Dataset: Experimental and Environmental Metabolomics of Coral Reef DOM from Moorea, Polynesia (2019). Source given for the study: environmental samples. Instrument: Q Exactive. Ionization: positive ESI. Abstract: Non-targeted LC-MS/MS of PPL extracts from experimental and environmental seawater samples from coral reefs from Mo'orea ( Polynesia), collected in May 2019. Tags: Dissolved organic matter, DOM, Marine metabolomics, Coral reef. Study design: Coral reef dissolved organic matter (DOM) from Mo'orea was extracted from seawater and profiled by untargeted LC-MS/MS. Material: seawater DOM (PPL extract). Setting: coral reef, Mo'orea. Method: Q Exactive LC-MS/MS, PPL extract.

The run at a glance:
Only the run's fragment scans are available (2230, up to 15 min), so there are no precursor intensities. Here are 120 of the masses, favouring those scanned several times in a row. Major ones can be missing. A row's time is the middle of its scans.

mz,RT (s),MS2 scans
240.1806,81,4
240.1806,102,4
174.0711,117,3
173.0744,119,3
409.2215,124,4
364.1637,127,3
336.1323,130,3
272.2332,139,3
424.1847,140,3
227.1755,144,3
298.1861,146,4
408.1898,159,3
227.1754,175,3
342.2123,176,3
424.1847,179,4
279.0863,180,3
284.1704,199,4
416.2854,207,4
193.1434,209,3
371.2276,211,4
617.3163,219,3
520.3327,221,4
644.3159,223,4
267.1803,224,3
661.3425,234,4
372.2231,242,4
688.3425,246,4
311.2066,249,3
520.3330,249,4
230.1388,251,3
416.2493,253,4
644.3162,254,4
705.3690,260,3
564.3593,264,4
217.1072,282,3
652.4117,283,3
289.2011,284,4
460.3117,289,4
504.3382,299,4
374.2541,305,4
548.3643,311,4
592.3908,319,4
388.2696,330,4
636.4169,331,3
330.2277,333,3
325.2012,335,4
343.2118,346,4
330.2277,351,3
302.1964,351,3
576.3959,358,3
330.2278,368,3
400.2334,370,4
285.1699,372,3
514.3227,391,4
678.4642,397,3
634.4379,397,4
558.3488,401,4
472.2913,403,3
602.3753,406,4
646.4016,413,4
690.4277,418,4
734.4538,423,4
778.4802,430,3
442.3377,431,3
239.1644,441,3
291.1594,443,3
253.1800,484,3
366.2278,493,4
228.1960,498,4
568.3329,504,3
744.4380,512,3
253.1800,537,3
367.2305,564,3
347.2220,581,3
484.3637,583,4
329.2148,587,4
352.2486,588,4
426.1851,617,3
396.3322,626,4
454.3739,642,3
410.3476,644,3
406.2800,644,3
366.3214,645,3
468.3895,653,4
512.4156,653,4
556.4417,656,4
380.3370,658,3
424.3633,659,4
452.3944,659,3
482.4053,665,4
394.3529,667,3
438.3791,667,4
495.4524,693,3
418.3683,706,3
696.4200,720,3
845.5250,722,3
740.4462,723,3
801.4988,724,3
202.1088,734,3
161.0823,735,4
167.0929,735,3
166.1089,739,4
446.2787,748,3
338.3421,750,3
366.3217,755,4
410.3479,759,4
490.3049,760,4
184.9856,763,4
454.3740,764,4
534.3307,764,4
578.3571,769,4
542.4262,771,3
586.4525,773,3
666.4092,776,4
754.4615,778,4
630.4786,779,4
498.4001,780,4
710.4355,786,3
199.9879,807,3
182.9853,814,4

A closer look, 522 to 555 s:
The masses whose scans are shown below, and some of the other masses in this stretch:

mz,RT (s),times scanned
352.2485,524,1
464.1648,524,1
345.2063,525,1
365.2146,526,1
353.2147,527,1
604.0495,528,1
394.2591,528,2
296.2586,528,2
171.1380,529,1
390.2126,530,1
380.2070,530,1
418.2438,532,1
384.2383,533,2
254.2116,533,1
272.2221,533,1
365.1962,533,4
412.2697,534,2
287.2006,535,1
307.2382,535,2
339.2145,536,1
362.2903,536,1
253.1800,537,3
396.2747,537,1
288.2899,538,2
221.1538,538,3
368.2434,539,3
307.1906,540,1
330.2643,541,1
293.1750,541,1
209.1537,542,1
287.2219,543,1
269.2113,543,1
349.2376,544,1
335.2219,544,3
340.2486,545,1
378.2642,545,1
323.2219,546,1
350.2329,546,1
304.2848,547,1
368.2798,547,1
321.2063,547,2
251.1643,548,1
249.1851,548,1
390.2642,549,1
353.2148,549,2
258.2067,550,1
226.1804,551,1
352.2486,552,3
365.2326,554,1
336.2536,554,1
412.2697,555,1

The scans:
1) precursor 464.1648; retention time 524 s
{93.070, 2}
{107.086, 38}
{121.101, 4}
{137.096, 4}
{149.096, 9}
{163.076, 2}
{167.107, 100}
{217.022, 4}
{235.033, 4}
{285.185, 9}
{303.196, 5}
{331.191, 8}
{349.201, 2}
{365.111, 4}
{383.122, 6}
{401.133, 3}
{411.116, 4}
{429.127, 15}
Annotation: Neutral losses: H2O + NH3 to 429.127. Small ions: 167.107 C10H15O2+, 149.096 C10H13O+, 107.086 C8H11+. No formula scored well. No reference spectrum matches.

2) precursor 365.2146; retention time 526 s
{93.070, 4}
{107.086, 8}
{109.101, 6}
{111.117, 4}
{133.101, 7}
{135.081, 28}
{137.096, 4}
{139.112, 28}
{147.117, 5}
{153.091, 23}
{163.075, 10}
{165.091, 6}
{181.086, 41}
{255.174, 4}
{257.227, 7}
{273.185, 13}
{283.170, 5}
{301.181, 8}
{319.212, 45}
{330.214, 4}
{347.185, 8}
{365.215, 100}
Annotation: Small ions: 165.091 C10H13O2+, 153.091 C9H13O2+, 147.117 C11H15+, 139.112 C9H15O+, 137.096 C9H13O+, 135.081 C9H11O+, 111.117 C8H15+, 109.101 C8H13+, 107.086 C8H11+, 93.070 C7H9+. No formula scored well. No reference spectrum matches.

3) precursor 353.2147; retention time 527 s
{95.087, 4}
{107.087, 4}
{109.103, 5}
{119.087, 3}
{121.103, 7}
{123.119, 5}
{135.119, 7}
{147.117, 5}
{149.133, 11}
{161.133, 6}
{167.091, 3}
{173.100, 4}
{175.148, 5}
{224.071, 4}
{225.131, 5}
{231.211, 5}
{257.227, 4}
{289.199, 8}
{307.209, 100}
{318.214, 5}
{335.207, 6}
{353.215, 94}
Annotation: Likely formula C20H32O3S ([M+H]+, ion C20H33O3S+). (p = 0.86).
Assigned peaks:
  m/z 147.117 C11H15+
  m/z 149.133 C11H17+
  m/z 161.133 C12H17+
  m/z 173.100 C9H17OS+
  m/z 175.148 C13H19+
  m/z 225.131 C13H21OS+
  m/z 231.211 C17H27+
  m/z 257.227 C19H29+ loss of CH4O3S
  m/z 289.199 C19H29S+ loss of CH2O2 + H2O
  m/z 307.209 C19H31OS+ loss of CH2O2
  m/z 353.215 precursor

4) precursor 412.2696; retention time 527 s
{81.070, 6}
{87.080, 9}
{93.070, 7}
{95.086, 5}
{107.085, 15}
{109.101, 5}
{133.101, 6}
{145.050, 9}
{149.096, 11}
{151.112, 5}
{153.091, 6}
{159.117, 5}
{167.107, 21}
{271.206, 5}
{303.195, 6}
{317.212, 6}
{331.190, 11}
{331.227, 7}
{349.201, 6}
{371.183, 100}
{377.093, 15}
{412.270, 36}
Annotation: Tentative composition C22H38NO6+. Some main peaks are unassigned, so the spectrum may be mixed.

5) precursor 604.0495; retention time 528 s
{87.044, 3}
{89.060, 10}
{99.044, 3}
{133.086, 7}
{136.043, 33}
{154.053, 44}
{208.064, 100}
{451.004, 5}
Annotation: Small ions: 89.060 C4H9O2+. No formula scored well. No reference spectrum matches.

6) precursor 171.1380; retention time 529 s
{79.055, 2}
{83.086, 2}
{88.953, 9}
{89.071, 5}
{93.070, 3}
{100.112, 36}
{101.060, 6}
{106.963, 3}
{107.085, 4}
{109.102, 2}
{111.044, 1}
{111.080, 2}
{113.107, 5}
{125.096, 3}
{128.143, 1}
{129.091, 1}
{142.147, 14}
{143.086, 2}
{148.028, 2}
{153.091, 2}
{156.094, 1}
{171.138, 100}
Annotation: Likely formula C10H18O2 ([M+H]+, ion C10H19O2+).

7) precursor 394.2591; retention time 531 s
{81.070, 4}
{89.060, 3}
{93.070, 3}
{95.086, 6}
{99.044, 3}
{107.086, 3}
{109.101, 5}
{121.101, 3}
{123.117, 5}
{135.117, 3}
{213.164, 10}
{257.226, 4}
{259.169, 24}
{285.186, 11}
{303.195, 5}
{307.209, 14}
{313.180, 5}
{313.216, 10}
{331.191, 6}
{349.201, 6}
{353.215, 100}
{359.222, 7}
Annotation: Tentative composition C22H36NO5+. Some main peaks are unassigned, so the spectrum may be mixed.

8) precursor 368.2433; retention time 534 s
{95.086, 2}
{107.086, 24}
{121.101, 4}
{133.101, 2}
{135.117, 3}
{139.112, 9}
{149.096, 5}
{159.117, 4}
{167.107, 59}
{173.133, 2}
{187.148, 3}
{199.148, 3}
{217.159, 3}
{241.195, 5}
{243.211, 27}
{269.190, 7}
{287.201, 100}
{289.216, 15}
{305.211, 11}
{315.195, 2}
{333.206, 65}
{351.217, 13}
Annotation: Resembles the [M+NH4]+ spectrum of 9-hydroxy-7-(2-hydroxypropan-2-yl)-1,4a-dimethyl-2,3,4,9,10,10a-hexahydrophenanthrene-1-carboxylic acid (CC(C)(O)c1ccc2c(c1)C(O)CC1C(C)(C(=O)O)CCCC21C, m/z 350.2326); the precursor differs by +H2O. That gives C20H34NO5+. The scaffold is a hypothesis.
Assigned peaks:
  m/z 95.086 C7H11+
  m/z 107.086 C8H11+
  m/z 121.101 C9H13+
  m/z 135.117 C10H15+
  m/z 139.112 C9H15O+
  m/z 149.096 C10H13O+
  m/z 159.117 C12H15+
  m/z 167.107 C10H15O2+
  m/z 173.133 C13H17+
  m/z 187.148 C14H19+
  m/z 199.148 C15H19+
  m/z 217.159 C15H21O+
  m/z 241.195 C18H25+
  m/z 243.211 C18H27+
  m/z 269.190 C19H25O+
  m/z 287.201 C19H27O2+
  m/z 289.216 C19H29O2+ loss of CH5NO3
  m/z 305.211 C19H29O3+ loss of CH5NO2
  m/z 315.195 C20H27O3+ loss of 2 H2O + NH3
  m/z 333.206 C20H29O4+ loss of H2O + NH3
  m/z 351.217 C20H31O5+ loss of NH3

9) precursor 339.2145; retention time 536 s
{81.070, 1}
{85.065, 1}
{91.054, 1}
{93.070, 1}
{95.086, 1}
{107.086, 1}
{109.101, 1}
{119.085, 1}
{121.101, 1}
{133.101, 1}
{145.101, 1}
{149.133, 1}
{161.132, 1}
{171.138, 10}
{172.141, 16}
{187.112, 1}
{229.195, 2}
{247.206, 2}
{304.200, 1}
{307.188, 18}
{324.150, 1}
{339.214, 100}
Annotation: Neutral losses: CH4O to 307.188. Small ions: 171.138 C10H19O2+, 161.132 C12H17+, 149.133 C11H17+, 145.101 C11H13+, 107.086 C8H11+. No formula scored well. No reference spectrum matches.

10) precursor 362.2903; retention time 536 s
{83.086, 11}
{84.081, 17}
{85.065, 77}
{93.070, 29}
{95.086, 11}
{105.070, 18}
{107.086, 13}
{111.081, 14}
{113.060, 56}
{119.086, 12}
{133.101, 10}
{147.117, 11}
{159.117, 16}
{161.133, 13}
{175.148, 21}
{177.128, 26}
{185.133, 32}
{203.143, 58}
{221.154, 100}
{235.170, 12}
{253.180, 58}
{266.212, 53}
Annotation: Small ions: 161.133 C12H17+, 159.117 C12H15+, 147.117 C11H15+, 119.086 C9H11+, 113.060 C6H9O2+, 111.081 C7H11O+, 107.086 C8H11+, 105.070 C8H9+, 95.086 C7H11+, 93.070 C7H9+, 85.065 C5H9O+, 84.081 C5H10N+, 83.086 C6H11+. Possible markers: 84.081 (lysine or pipecolate immonium). Candidate ion formulas, none certain: C19H40NO5+, score 0.27. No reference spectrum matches.

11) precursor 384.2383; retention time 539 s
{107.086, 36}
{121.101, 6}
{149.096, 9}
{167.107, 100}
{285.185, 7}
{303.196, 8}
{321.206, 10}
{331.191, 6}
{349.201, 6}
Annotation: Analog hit: 9-hydroxy-7-(2-hydroxypropan-2-yl)-1,4a-dimethyl-2,3,4,9,10,10a-hexahydrophenanthrene-1-carboxylic acid | CC(C)(O)c1ccc2c(c1)C(O)CC1C(C)(C(=O)O)CCCC21C | [M+NH4]+ | delta +34.0055 | +H2O2. So [M+NH4]+ of C20H30O6. Most simply two hydroxyls across a double bond, position undetermined. Treat the relationship as a lead only.
Assigned peaks:
  m/z 107.086 C8H11+
  m/z 121.101 C9H13+
  m/z 149.096 C10H13O+
  m/z 167.107 C10H15O2+
  m/z 285.185 C19H25O2+
  m/z 303.196 C19H27O3+
  m/z 321.206 C19H29O4+ loss of CH5NO2
  m/z 331.191 C20H27O4+ loss of 2 H2O + NH3

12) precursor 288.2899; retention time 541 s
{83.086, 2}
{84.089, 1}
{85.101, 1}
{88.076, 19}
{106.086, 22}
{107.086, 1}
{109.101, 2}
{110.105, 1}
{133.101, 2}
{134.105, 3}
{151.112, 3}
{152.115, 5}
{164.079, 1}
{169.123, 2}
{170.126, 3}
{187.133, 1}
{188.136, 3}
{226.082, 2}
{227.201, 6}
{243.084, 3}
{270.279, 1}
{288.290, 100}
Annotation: Ion formula C17H38NO2+; adduct and structure open. (p = 0.99).
Assigned peaks:
  m/z 83.086 C6H11+
  m/z 85.101 C6H13+
  m/z 88.076 C4H10NO+
  m/z 106.086 C4H12NO2+
  m/z 107.086 C8H11+
  m/z 109.101 C8H13+
  m/z 270.279 C17H36NO+ loss of H2O
  m/z 288.290 precursor
Candidates for C17H34O2 [M+NH4]+, with the chance of each:
  Methyl hexadecanoate, CCCCCCCCCCCCCCCC(=O)OC: 0.24
  FA 17:0, CCCCCCCCCCCCCCCCC(=O)O: 0.19
  other: 0.57

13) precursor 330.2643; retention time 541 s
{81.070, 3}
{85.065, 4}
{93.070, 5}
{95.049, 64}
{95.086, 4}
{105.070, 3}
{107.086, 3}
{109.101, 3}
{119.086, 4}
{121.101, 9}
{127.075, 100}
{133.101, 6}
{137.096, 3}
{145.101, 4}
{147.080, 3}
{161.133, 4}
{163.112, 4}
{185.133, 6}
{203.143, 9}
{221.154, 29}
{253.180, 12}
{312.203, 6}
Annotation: Likely formula C18H32O4 ([M+NH4]+, ion C18H36NO4+). (p = 0.90).
Assigned peaks:
  m/z 93.070 C7H9+
  m/z 95.049 C6H7O+
  m/z 95.086 C7H11+
  m/z 119.086 C9H11+
  m/z 121.101 C9H13+
  m/z 127.075 C7H11O2+
  m/z 145.101 C11H13+
  m/z 161.133 C12H17+
  m/z 253.180 C15H25O3+

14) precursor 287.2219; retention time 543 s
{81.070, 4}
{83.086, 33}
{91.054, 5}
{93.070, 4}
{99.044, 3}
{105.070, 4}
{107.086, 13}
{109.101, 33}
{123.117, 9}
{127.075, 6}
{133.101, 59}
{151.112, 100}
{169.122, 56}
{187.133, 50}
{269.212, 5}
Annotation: Likely formula C16H30O4 ([M+H]+, ion C16H31O4+). (p = 0.80).
Assigned peaks:
  m/z 81.070 C6H9+
  m/z 83.086 C6H11+
  m/z 91.054 C7H7+
  m/z 93.070 C7H9+
  m/z 107.086 C8H11+
  m/z 109.101 C8H13+
  m/z 123.117 C9H15+
  m/z 127.075 C7H11O2+
  m/z 151.112 C10H15O+
  m/z 169.122 C10H17O2+
  m/z 187.133 C10H19O3+
  m/z 269.212 C16H29O3+ loss of H2O

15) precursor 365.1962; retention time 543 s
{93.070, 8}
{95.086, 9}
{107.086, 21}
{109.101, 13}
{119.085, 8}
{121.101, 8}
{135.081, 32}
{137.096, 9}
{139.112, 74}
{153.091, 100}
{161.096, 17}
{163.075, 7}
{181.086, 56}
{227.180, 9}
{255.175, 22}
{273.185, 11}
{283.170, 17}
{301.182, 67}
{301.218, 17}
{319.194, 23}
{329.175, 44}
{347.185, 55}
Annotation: Likely formula C20H28O6 ([M+H]+, ion C20H29O6+). (p = 0.81).
Assigned peaks:
  m/z 93.070 C7H9+
  m/z 95.086 C7H11+
  m/z 107.086 C8H11+
  m/z 109.101 C8H13+
  m/z 119.085 C9H11+
  m/z 121.101 C9H13+
  m/z 135.081 C9H11O+
  m/z 137.096 C9H13O+
  m/z 139.112 C9H15O+
  m/z 153.091 C9H13O2+
  m/z 161.096 C11H13O+
  m/z 163.075 C10H11O2+
  m/z 181.086 C10H13O3+
  m/z 227.180 C17H23+
  m/z 255.175 C18H23O+
  m/z 273.185 C18H25O2+ loss of C2H4O4
  m/z 283.170 C19H23O2+
  m/z 329.175 C20H25O4+ loss of 2 H2O
  m/z 347.185 C20H27O5+ loss of H2O

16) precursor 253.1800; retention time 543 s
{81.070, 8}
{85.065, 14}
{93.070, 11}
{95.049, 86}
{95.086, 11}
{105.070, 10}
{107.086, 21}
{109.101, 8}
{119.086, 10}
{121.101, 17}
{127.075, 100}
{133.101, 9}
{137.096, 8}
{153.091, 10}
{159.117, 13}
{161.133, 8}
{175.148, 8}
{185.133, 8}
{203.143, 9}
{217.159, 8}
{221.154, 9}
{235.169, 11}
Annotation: Likely formula C15H24O3 ([M+H]+, ion C15H25O3+). (p = 0.89).
Assigned peaks:
  m/z 81.070 C6H9+
  m/z 85.065 C5H9O+
  m/z 93.070 C7H9+
  m/z 95.049 C6H7O+
  m/z 95.086 C7H11+
  m/z 105.070 C8H9+
  m/z 107.086 C8H11+
  m/z 109.101 C8H13+
  m/z 119.086 C9H11+
  m/z 121.101 C9H13+
  m/z 127.075 C7H11O2+
  m/z 137.096 C9H13O+
  m/z 153.091 C9H13O2+
  m/z 159.117 C12H15+
  m/z 161.133 C12H17+ loss of C3H8O3
  m/z 175.148 C13H19+ loss of C2H6O3
  m/z 185.133 C14H17+
  m/z 203.143 C14H19O+
  m/z 217.159 C15H21O+ loss of 2 H2O
  m/z 221.154 C14H21O2+ loss of CH4O
  m/z 235.169 C15H23O2+ loss of H2O

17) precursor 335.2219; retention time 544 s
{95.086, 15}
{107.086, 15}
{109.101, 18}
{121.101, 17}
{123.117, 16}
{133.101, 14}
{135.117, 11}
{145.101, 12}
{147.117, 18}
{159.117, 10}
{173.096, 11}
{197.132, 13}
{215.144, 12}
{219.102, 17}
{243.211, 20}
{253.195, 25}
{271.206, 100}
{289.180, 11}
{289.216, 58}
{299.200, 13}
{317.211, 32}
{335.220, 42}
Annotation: Likely formula C20H30O4 ([M+H]+, ion C20H31O4+). (p = 0.86).
Assigned peaks:
  m/z 95.086 C7H11+
  m/z 107.086 C8H11+
  m/z 109.101 C8H13+
  m/z 121.101 C9H13+
  m/z 123.117 C9H15+
  m/z 135.117 C10H15+
  m/z 145.101 C11H13+
  m/z 147.117 C11H15+
  m/z 159.117 C12H15+
  m/z 173.096 C12H13O+
  m/z 215.144 C15H19O+
  m/z 219.102 C13H15O3+
  m/z 243.211 C18H27+ loss of C2H4O4
  m/z 253.195 C19H25+
  m/z 271.206 C19H27O+ loss of CH2O2 + H2O
  m/z 289.180 C18H25O3+ loss of C2H6O
  m/z 289.216 C19H29O2+ loss of CH2O2
  m/z 299.200 C20H27O2+ loss of 2 H2O
  m/z 317.211 C20H29O3+ loss of H2O
  m/z 335.220 precursor

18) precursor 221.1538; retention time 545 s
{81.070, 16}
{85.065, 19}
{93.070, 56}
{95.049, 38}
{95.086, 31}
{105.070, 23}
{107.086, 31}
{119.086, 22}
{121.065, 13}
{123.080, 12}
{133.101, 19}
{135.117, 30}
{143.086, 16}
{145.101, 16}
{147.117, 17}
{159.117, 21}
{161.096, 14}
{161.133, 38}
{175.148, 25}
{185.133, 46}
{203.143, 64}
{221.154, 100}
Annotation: Ion formula C14H21O2+; adduct and structure open. (p = 0.99).
Assigned peaks:
  m/z 81.070 C6H9+
  m/z 85.065 C5H9O+
  m/z 93.070 C7H9+
  m/z 95.049 C6H7O+
  m/z 95.086 C7H11+
  m/z 105.070 C8H9+
  m/z 107.086 C8H11+
  m/z 119.086 C9H11+
  m/z 121.065 C8H9O+
  m/z 123.080 C8H11O+ loss of C6H10O
  m/z 135.117 C10H15+ loss of C4H6O2
  m/z 143.086 C11H11+
  m/z 145.101 C11H13+ loss of C3H8O2
  m/z 147.117 C11H15+ loss of C3H6O2
  m/z 159.117 C12H15+ loss of C2H6O2
  m/z 161.096 C11H13O+ loss of C3H8O
  m/z 161.133 C12H17+ loss of C2H4O2
  m/z 175.148 C13H19+ loss of CH2O2
  m/z 185.133 C14H17+ loss of 2 H2O
  m/z 203.143 C14H19O+ loss of H2O
  m/z 221.154 precursor

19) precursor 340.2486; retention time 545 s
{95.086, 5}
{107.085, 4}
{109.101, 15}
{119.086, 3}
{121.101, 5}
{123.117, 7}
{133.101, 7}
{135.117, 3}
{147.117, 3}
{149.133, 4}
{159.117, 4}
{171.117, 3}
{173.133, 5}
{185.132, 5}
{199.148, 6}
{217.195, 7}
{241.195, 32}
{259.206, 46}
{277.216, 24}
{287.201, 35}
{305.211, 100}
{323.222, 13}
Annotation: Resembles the [M+NH4]+ spectrum of Isolactarorufin (CC1(C)CC2C(C1)C(C)(O)C13CC1(COC3=O)C2O, m/z 284.1856); the precursor differs by +C4H8. Ion C19H34NO4+, neutral C19H30O4. The link is tentative.
Assigned peaks:
  m/z 95.086 C7H11+
  m/z 107.085 C8H11+
  m/z 119.086 C9H11+
  m/z 121.101 C9H13+
  m/z 123.117 C9H15+
  m/z 135.117 C10H15+
  m/z 147.117 C11H15+
  m/z 149.133 C11H17+
  m/z 159.117 C12H15+
  m/z 171.117 C13H15+
  m/z 173.133 C13H17+
  m/z 185.132 C14H17+
  m/z 217.195 C16H25+
  m/z 241.195 C18H25+
  m/z 259.206 C18H27O+
  m/z 277.216 C18H29O2+ loss of CH5NO2
  m/z 287.201 C19H27O2+ loss of 2 H2O + NH3
  m/z 305.211 C19H29O3+ loss of H2O + NH3
  m/z 323.222 C19H31O4+ loss of NH3

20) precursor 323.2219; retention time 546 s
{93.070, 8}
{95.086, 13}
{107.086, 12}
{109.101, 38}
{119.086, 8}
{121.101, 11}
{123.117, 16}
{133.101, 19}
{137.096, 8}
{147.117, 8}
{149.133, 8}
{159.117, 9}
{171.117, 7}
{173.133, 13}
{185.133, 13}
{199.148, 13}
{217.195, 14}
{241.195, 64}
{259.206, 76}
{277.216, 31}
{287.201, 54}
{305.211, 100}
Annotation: Appears at about the same time as scan 19, and together they fit one molecule, C19H30O4, as [M+NH4]+ there and [M+H]+ here. So this ion is probably C19H31O4+.
Assigned peaks:
  m/z 93.070 C7H9+
  m/z 95.086 C7H11+
  m/z 107.086 C8H11+
  m/z 109.101 C8H13+
  m/z 119.086 C9H11+
  m/z 121.101 C9H13+
  m/z 123.117 C9H15+
  m/z 137.096 C9H13O+
  m/z 147.117 C11H15+
  m/z 149.133 C11H17+
  m/z 159.117 C12H15+
  m/z 171.117 C13H15+
  m/z 173.133 C13H17+
  m/z 217.195 C16H25+
  m/z 241.195 C18H25+
  m/z 259.206 C18H27O+ loss of CH2O2 + H2O
  m/z 277.216 C18H29O2+ loss of CH2O2
  m/z 287.201 C19H27O2+ loss of 2 H2O
  m/z 305.211 C19H29O3+ loss of H2O

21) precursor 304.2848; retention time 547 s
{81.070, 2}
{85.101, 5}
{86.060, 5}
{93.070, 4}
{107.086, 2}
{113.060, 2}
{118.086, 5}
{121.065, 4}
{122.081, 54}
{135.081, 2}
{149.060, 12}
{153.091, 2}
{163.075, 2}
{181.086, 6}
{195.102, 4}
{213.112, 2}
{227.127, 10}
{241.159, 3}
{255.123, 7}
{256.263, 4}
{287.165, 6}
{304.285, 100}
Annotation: Likely formula C17H37NO3 ([M+H]+, ion C17H38NO3+). (p = 0.73).
Assigned peaks:
  m/z 85.101 C6H13+
  m/z 86.060 C4H8NO+
  m/z 93.070 C7H9+
  m/z 107.086 C8H11+
  m/z 113.060 C6H9O2+
  m/z 118.086 C5H12NO2+
  m/z 122.081 C4H12NO3+
  m/z 256.263 C16H34NO+ loss of CH4O2
  m/z 304.285 precursor
Candidates for C17H37NO3 [M+H]+, with the chance of each:
  N,N-bis(2-hydroxyethyl)tridecan-1-amine oxide, CCCCCCCCCCCCC[N+]([O-])(CCO)CCO: 0.46
  other: 0.54

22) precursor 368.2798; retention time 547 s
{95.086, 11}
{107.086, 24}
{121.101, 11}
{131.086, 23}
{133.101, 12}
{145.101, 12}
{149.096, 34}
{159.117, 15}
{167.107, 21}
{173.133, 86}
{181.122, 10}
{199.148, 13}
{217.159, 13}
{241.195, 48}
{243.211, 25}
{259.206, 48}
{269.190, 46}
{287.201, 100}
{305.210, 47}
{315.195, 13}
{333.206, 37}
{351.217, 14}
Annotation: Likely formula C21H34O4 ([M+NH4]+, ion C21H38NO4+). (p = 0.85).
Assigned peaks:
  m/z 95.086 C7H11+
  m/z 107.086 C8H11+
  m/z 121.101 C9H13+
  m/z 131.086 C10H11+
  m/z 145.101 C11H13+
  m/z 149.096 C10H13O+
  m/z 159.117 C12H15+
  m/z 167.107 C10H15O2+
  m/z 173.133 C13H17+
  m/z 181.122 C11H17O2+
  m/z 199.148 C15H19+
  m/z 241.195 C18H25+
  m/z 243.211 C18H27+
  m/z 259.206 C18H27O+
  m/z 269.190 C19H25O+
  m/z 287.201 C19H27O2+
  m/z 305.210 C19H29O3+
Candidates for C21H34O4 [M+NH4]+, with the chance of each:
  Tetrahydrocorticosterone, CC12CC(O)C3C(CCC4CC(O)CCC43C)C1CCC2C(=O)CO: 0.16
  other: 0.84

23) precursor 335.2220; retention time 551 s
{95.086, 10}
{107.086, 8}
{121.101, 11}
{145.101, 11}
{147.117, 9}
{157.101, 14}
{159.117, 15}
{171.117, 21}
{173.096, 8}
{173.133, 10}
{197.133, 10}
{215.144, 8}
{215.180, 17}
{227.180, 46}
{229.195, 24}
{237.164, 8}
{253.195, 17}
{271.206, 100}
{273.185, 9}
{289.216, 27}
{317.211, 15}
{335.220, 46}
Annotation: Ion formula C20H31O4+; adduct and structure open. (p = 1.00).
Assigned peaks:
  m/z 95.086 C7H11+
  m/z 107.086 C8H11+
  m/z 121.101 C9H13+
  m/z 145.101 C11H13+
  m/z 147.117 C11H15+
  m/z 157.101 C12H13+
  m/z 159.117 C12H15+
  m/z 171.117 C13H15+
  m/z 173.096 C12H13O+
  m/z 173.133 C13H17+
  m/z 215.144 C15H19O+
  m/z 215.180 C16H23+
  m/z 227.180 C17H23+
  m/z 229.195 C17H25+
  m/z 237.164 C18H21+
  m/z 253.195 C19H25+
  m/z 271.206 C19H27O+ loss of CH2O2 + H2O
  m/z 273.185 C18H25O2+ loss of C2H6O2
  m/z 289.216 C19H29O2+ loss of CH2O2
  m/z 317.211 C20H29O3+ loss of H2O
  m/z 335.220 precursor

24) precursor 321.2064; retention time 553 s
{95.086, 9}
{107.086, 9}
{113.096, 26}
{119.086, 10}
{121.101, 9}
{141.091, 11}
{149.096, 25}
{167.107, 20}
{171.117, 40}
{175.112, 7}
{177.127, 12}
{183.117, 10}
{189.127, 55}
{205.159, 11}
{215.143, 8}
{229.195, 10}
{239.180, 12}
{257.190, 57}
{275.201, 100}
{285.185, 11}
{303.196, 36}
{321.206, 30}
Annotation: Likely formula C19H28O4 ([M+H]+, ion C19H29O4+). (p = 0.86).
Assigned peaks:
  m/z 95.086 C7H11+
  m/z 107.086 C8H11+
  m/z 113.096 C7H13O+
  m/z 119.086 C9H11+
  m/z 121.101 C9H13+
  m/z 141.091 C8H13O2+
  m/z 149.096 C10H13O+
  m/z 167.107 C10H15O2+
  m/z 171.117 C13H15+
  m/z 175.112 C12H15O+
  m/z 177.127 C12H17O+
  m/z 189.127 C13H17O+
  m/z 205.159 C14H21O+
  m/z 215.143 C15H19O+
  m/z 229.195 C17H25+ loss of C2H4O4
  m/z 239.180 C18H23+
  m/z 257.190 C18H25O+ loss of CH2O2 + H2O
  m/z 275.201 C18H27O2+ loss of CH2O2
  m/z 285.185 C19H25O2+ loss of 2 H2O
  m/z 303.196 C19H27O3+ loss of H2O
  m/z 321.206 precursor

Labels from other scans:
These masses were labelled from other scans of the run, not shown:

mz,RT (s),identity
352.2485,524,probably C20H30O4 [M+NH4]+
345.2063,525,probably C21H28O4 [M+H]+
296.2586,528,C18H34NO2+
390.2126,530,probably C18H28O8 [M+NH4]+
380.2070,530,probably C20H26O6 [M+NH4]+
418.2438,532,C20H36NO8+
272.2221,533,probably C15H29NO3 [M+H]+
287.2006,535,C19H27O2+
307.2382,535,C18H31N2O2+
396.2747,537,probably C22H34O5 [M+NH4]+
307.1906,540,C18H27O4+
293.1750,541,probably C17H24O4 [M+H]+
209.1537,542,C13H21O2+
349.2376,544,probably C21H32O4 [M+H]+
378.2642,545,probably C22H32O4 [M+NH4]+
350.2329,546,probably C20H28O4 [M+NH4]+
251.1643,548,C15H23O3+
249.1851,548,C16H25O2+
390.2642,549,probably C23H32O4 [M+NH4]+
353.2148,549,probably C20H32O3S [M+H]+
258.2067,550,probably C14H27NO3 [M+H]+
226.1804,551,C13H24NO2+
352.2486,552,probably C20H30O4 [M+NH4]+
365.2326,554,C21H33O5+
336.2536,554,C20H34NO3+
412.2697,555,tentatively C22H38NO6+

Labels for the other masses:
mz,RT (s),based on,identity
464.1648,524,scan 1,not assigned
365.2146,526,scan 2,not assigned
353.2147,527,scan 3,probably C20H32O3S [M+H]+
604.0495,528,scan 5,not assigned
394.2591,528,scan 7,tentatively C22H36NO5+ (the spectrum may be mixed)
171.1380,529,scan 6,probably C10H18O2 [M+H]+
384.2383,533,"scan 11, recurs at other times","probably C20H30O6 [M+NH4]+ (perhaps background, or a peak's tail)"
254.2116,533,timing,probably [M+H-H2O]+ of the molecule that gives 272.2221 (C15H29NO3)
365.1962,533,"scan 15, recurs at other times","probably C20H28O6 [M+H]+ (perhaps background, or a peak's tail)"
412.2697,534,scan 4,tentatively C22H38NO6+ (the spectrum may be mixed)
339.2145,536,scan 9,not assigned
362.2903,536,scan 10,not assigned
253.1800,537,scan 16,probably C15H24O3 [M+H]+
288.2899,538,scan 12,C17H38NO2+
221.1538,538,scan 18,C14H21O2+
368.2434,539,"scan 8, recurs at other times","C20H34NO5+ (perhaps background, or a peak's tail)"
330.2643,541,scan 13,probably C18H32O4 [M+NH4]+
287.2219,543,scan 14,probably C16H30O4 [M+H]+
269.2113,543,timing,probably [M+H-H2O]+ of the molecule that gives 287.2219 (C16H30O4)
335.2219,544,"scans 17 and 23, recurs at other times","probably C20H30O4 [M+H]+ (perhaps background, or a peak's tail)"
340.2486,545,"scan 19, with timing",probably [M+NH4]+ of the molecule that gives 323.2219 (C19H30O4)
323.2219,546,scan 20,probably C19H30O4 [M+H]+
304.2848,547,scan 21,probably C17H37NO3 [M+H]+
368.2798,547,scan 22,probably C21H34O4 [M+NH4]+
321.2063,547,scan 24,probably C19H28O4 [M+H]+

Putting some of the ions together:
- At 533 s, 2 masses probably come from one molecule, C15H29NO3: 272.2221 [M+H]+ and 254.2116 [M+H-H2O]+.
- At 543 s, 2 masses probably come from one molecule, C16H30O4: 287.2219 [M+H]+ and 269.2113 [M+H-H2O]+.
- At 546 s, 2 masses probably come from one molecule, C19H30O4: 323.2219 [M+H]+ and 340.2486 [M+NH4]+.